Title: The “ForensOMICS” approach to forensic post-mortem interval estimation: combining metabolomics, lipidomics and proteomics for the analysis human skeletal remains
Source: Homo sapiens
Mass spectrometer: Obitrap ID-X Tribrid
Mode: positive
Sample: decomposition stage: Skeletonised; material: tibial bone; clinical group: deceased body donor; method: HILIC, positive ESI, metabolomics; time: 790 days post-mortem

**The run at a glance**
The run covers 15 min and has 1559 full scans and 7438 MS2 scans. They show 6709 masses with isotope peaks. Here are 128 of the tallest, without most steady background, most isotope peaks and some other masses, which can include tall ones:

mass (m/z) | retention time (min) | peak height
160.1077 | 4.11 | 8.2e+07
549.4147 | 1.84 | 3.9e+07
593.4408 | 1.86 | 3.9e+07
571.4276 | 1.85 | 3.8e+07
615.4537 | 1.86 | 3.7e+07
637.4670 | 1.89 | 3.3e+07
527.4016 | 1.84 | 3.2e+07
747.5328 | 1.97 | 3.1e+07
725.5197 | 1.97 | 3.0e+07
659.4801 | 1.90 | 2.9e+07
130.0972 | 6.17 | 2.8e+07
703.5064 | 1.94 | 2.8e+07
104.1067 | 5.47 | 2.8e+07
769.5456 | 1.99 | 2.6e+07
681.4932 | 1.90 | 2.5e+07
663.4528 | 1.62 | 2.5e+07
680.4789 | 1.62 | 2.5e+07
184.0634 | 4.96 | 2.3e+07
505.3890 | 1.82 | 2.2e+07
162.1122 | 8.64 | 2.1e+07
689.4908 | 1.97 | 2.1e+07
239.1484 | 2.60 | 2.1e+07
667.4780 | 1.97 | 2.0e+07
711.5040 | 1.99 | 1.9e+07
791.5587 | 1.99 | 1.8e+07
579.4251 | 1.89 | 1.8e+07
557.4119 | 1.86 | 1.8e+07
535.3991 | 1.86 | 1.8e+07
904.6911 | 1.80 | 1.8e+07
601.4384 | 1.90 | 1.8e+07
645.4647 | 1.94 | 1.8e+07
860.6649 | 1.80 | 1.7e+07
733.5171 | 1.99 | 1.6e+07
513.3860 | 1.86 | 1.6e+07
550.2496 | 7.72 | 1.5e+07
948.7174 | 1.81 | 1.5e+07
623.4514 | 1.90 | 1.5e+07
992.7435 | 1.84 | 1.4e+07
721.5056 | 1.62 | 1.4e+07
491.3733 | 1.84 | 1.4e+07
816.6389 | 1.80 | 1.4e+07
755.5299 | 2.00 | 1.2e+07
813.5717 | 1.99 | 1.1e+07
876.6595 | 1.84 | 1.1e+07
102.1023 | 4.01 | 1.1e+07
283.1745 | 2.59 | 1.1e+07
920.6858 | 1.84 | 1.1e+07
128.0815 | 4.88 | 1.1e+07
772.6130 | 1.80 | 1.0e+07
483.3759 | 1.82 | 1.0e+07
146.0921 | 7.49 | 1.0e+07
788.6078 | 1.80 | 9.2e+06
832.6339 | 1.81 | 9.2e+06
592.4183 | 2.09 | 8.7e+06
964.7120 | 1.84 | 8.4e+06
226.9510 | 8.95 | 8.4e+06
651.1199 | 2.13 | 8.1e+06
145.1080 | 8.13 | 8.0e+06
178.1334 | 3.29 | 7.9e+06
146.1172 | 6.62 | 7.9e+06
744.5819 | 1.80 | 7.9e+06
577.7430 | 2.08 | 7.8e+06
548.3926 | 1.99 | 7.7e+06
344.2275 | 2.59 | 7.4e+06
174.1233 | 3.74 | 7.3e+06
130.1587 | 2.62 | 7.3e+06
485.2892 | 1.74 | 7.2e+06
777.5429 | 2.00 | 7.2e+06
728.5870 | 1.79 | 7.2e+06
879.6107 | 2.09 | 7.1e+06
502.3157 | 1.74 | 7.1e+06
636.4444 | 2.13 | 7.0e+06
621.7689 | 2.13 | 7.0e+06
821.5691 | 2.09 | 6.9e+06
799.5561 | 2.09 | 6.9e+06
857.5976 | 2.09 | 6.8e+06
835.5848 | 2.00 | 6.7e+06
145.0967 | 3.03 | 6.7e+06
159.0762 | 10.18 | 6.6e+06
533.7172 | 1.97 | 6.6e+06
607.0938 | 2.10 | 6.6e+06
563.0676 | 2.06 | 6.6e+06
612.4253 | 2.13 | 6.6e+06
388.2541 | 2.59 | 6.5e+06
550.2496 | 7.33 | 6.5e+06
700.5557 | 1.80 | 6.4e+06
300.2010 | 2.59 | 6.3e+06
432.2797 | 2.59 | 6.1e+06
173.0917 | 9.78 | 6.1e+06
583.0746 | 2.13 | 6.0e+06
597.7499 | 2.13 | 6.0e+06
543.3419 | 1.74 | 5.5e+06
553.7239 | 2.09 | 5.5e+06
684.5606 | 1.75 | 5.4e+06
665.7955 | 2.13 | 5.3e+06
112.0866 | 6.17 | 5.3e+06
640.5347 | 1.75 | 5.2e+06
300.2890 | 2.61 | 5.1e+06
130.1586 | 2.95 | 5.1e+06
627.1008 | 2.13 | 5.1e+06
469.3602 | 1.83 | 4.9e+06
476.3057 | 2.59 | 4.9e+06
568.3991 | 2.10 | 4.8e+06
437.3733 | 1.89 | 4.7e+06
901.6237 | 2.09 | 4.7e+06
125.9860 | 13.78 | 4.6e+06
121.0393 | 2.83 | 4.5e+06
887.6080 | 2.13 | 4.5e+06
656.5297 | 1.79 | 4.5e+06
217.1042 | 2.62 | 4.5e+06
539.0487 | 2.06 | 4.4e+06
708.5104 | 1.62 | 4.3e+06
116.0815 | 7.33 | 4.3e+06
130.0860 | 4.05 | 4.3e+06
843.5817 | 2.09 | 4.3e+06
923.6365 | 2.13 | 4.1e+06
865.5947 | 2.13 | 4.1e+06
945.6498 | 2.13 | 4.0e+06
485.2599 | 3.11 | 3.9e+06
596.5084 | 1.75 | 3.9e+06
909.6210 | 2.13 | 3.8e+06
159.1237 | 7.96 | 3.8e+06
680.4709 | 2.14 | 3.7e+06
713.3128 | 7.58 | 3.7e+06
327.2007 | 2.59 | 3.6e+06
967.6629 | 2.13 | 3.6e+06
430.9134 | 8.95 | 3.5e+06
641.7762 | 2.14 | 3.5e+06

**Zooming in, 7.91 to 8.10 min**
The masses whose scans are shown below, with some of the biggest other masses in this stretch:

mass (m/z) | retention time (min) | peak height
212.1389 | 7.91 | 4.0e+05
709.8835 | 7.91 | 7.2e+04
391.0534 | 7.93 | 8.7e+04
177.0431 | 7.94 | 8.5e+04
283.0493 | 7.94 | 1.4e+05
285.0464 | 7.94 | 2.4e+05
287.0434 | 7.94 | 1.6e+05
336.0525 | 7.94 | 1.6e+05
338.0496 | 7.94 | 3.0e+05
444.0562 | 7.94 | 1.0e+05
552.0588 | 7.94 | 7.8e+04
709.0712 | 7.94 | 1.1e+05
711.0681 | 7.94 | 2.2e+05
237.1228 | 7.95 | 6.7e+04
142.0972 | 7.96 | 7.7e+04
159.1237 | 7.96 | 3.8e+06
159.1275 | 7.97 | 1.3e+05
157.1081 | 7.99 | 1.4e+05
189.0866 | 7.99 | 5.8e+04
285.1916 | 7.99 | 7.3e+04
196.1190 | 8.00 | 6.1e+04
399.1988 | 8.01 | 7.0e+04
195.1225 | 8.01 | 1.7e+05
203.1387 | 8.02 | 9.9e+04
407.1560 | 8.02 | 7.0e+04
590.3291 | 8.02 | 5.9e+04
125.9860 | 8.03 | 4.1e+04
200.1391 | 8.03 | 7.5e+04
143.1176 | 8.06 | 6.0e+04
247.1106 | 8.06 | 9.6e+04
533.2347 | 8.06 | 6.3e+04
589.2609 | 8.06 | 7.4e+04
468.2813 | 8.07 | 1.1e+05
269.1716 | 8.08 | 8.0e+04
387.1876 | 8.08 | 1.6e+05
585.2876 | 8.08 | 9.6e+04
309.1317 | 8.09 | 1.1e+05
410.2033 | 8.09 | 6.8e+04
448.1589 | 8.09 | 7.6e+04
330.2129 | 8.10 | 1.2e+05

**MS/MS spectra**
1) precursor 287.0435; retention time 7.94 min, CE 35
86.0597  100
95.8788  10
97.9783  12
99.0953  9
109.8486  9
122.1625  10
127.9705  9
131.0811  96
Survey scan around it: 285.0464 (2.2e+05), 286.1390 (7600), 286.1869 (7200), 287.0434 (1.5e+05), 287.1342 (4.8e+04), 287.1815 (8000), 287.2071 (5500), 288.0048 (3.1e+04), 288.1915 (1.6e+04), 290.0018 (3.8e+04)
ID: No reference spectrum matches. No confident formula.

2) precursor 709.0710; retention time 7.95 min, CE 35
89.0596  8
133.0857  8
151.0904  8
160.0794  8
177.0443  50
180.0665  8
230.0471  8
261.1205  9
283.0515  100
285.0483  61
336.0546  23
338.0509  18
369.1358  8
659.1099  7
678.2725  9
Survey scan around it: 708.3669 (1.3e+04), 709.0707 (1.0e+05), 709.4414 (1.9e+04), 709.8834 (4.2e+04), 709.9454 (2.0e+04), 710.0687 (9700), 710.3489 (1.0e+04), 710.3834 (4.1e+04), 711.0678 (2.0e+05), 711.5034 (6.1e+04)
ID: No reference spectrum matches. No confident formula.

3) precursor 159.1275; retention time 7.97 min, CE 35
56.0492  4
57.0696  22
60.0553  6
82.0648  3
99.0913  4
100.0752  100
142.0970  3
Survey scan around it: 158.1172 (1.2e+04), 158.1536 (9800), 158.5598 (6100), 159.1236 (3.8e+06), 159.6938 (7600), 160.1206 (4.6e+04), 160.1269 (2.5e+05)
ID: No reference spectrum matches. No confident formula. The spectrum may be mixed.

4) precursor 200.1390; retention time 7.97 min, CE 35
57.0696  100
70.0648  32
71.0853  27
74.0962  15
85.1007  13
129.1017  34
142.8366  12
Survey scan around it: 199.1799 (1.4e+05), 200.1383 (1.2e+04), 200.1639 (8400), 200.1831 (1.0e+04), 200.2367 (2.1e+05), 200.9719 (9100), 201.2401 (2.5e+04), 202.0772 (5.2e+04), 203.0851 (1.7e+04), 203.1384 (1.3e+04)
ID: Best ion formula, uncertain: C9H18N3O2+. Estimated probability 0.90. The spectrum may be mixed.
Annotated peaks:
129.1017 = C6H13N2O+
85.1007 = C6H13+
74.0962 = C4H12N+
71.0853 = C5H11+
70.0648 = C4H8N+
57.0696 = C4H9+

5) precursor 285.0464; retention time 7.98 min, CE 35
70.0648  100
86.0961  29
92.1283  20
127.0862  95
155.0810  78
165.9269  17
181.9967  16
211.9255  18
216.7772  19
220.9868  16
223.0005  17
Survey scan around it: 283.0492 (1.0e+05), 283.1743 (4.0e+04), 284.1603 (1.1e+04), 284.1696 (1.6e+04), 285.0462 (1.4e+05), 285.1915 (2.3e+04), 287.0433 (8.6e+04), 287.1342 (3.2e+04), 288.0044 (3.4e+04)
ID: [M+H]+ of C10H12N4O2S2; probably Sulfaethidole, CCc1nnc(NS(=O)(=O)c2ccc(N)cc2)s1 or a near isomer. A better scan would help confirm this. Estimated probability 0.76.
Ranked candidates for C10H12N4O2S2 [M+H]+:
Sulfaethidole, CCc1nnc(NS(=O)(=O)c2ccc(N)cc2)s1: 35%
something else: 65%
Annotated peaks:
181.9967 = C7H6N2S2+•
155.0810 = C7H11N2O2+
127.0862 = C6H11N2O+
70.0648 = C4H8N+

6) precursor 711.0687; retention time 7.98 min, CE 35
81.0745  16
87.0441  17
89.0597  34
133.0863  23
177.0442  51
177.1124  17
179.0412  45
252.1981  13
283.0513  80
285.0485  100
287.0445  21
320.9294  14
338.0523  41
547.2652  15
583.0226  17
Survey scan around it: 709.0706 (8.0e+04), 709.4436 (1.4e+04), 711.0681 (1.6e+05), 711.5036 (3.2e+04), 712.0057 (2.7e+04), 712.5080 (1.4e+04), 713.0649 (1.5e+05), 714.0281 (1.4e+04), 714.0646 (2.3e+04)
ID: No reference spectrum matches. No confident formula.

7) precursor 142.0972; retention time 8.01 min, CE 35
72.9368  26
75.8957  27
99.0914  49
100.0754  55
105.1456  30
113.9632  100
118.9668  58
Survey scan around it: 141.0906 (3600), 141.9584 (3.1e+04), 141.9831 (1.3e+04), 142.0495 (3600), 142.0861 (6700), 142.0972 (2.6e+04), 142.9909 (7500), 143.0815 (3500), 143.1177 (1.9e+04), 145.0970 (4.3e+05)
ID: Best ion formula, uncertain: C6H12N3O+. Much of the strong signal is not assigned to this ion. The spectrum may be mixed.

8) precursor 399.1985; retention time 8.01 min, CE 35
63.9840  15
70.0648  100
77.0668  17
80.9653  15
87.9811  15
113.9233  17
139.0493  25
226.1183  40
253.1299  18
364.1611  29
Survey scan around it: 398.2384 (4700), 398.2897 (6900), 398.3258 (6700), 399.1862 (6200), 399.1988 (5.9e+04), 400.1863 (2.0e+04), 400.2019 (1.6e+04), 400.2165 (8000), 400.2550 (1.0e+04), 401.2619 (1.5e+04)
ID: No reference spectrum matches. No confident formula. Losses from the precursor: H2O + NH3 to 364.1611.

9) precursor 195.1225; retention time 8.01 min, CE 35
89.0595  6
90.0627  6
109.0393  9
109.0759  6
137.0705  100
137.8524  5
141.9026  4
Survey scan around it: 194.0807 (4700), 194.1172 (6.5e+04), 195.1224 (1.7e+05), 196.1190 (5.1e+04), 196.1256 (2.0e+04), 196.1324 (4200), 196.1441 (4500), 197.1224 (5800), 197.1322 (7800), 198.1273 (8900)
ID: Best ion formula, uncertain: C8H19O5+. Possibly formed in the source. Much of the strong signal is not assigned to this ion.

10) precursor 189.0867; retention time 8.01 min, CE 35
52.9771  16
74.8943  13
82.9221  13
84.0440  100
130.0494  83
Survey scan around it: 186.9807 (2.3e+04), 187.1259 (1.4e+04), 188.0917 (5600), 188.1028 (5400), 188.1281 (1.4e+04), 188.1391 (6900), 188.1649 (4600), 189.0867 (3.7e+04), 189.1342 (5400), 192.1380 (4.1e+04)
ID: Tentatively Aceglutamide, CC(=O)NC(CCC(N)=O)C(=O)O (C7H12N2O4, [M+H]+). Estimated probability 0.50.
Ranked candidates for C7H12N2O4 [M+H]+:
Aceglutamide, CC(=O)NC(CCC(N)=O)C(=O)O: 50%
something else: 50%
Annotated peaks:
130.0494 = C5H8NO3+
84.0440 = C4H6NO+

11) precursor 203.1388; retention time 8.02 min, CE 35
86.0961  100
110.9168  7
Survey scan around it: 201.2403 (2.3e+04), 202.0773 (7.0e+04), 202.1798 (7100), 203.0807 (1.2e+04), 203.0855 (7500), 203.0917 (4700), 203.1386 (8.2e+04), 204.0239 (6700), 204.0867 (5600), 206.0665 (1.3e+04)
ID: Likely formula C9H18N2O3 ([M+H]+, ion C9H19N2O3+). Estimated probability 0.93. Likely class: Carboxylic acids and derivatives. A better scan would help confirm this.
Ranked candidates for C9H18N2O3 [M+H]+:
Ala-Ile, CCC(C)C(NC(=O)C(C)N)C(=O)O: 22%
Ala-Leu, CC(C)CC(NC(=O)C(C)N)C(=O)O: 4%
something else: 74%
Annotated peaks:
86.0961 = C5H12N+

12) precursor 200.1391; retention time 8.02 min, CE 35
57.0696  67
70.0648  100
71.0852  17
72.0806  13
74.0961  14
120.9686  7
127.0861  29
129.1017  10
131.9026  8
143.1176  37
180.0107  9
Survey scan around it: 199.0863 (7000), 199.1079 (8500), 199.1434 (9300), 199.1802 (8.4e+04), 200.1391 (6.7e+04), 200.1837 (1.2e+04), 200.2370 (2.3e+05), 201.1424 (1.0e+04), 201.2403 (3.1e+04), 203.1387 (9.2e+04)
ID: Likely formula C9H17N3O2 ([M+H]+, ion C9H18N3O2+). Estimated probability 0.89. The spectrum may be mixed.
Ranked candidates for C9H17N3O2 [M+H]+:
1-(2-aminoacetyl)-N,N-dimethylpyrrolidine-2-carboxamide, CN(C)C(=O)C1CCCN1C(=O)CN: 8%
1-(2-aminoacetyl)-N-ethylpyrrolidine-2-carboxamide, CCNC(=O)C1CCCN1C(=O)CN (in silico): 8%
something else: 84%
Annotated peaks:
143.1176 = C7H15N2O+
129.1017 = C6H13N2O+
127.0861 = C6H11N2O+
74.0961 = C4H12N+
72.0806 = C4H10N+
71.0852 = C5H11+
70.0648 = C4H8N+
57.0696 = C4H9+

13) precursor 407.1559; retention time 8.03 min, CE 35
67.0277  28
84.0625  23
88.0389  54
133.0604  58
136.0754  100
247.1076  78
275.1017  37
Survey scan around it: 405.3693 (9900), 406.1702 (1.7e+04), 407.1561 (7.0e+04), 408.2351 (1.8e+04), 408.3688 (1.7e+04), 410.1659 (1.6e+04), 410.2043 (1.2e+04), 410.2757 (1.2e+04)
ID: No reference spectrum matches. No confident formula.

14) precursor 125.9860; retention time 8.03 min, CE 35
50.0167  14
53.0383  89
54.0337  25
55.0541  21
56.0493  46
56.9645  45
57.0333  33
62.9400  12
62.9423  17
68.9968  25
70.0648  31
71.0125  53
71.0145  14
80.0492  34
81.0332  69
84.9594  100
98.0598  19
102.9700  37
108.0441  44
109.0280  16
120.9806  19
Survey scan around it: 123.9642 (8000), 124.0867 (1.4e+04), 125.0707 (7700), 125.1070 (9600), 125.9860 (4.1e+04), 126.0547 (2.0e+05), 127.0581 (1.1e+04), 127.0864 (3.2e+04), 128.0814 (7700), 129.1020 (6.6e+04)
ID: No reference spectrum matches. No confident formula. The spectrum may be mixed.

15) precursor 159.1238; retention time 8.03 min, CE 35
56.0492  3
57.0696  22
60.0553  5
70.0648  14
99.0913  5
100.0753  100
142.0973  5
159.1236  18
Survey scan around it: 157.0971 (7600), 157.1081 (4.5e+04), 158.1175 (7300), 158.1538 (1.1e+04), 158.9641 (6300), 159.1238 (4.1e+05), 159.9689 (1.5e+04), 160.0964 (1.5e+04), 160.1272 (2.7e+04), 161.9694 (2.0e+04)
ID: Likely formula C6H14N4O ([M+H]+, ion C6H15N4O+). Estimated probability 0.99.
Annotated peaks:
159.1236 = C6H15N4O+ (precursor)
142.0973 = C6H12N3O+
100.0753 = C5H10NO+
99.0913 = C5H11N2+
70.0648 = C4H8N+
57.0696 = C4H9+

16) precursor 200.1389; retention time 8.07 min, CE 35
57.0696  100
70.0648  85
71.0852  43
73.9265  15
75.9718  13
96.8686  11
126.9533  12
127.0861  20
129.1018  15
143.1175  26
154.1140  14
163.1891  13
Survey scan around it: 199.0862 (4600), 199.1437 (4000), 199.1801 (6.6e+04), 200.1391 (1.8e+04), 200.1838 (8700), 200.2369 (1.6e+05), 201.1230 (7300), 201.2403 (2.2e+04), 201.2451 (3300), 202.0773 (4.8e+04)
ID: Likely formula C9H17N3O2 ([M+H]+, ion C9H18N3O2+). Estimated probability 0.86. The spectrum may be mixed.
Ranked candidates for C9H17N3O2 [M+H]+:
1-(2-aminoacetyl)-N,N-dimethylpyrrolidine-2-carboxamide, CN(C)C(=O)C1CCCN1C(=O)CN: 8%
1-(2-aminoacetyl)-N-ethylpyrrolidine-2-carboxamide, CCNC(=O)C1CCCN1C(=O)CN (in silico): 8%
something else: 84%
Annotated peaks:
143.1175 = C7H15N2O+
129.1018 = C6H13N2O+
127.0861 = C6H11N2O+
71.0852 = C5H11+
70.0648 = C4H8N+
57.0696 = C4H9+

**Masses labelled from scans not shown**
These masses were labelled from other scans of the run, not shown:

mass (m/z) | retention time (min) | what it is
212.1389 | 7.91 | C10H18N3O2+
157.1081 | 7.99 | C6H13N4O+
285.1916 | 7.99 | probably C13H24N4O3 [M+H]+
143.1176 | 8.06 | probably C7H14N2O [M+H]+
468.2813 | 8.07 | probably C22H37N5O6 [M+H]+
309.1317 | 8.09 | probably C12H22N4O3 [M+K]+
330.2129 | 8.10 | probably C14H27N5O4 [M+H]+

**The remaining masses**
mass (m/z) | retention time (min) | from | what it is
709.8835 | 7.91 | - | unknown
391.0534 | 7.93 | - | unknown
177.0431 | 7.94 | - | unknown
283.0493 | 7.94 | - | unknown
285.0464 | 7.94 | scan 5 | likely Sulfaethidole or an isomer, C10H12N4O2S2 [M+H]+, often an added standard
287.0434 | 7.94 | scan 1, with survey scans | probably an isotope peak of 285.0464
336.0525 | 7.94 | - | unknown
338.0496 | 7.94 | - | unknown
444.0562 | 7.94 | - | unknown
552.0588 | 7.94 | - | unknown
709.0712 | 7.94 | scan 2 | unknown
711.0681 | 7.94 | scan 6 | unknown
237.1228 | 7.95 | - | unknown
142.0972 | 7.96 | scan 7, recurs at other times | tentatively C6H12N3O+ (the spectrum may be mixed) (perhaps background, or a peak's tail)
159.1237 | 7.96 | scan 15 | probably C6H14N4O [M+H]+
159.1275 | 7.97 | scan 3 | unknown
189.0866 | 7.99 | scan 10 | tentatively Aceglutamide, C7H12N2O4 [M+H]+
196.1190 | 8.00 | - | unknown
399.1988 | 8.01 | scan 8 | unknown
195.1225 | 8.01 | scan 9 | tentatively C8H19O5+ (the spectrum may be mixed)
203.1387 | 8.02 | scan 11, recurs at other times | probably C9H18N2O3 [M+H]+ (perhaps background, or a peak's tail)
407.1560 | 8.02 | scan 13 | unknown
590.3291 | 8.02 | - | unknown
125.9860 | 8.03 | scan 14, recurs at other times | unknown (perhaps background, or a peak's tail)
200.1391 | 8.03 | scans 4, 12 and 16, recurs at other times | probably C9H17N3O2 [M+H]+ (the spectrum may be mixed) (perhaps background, or a peak's tail)
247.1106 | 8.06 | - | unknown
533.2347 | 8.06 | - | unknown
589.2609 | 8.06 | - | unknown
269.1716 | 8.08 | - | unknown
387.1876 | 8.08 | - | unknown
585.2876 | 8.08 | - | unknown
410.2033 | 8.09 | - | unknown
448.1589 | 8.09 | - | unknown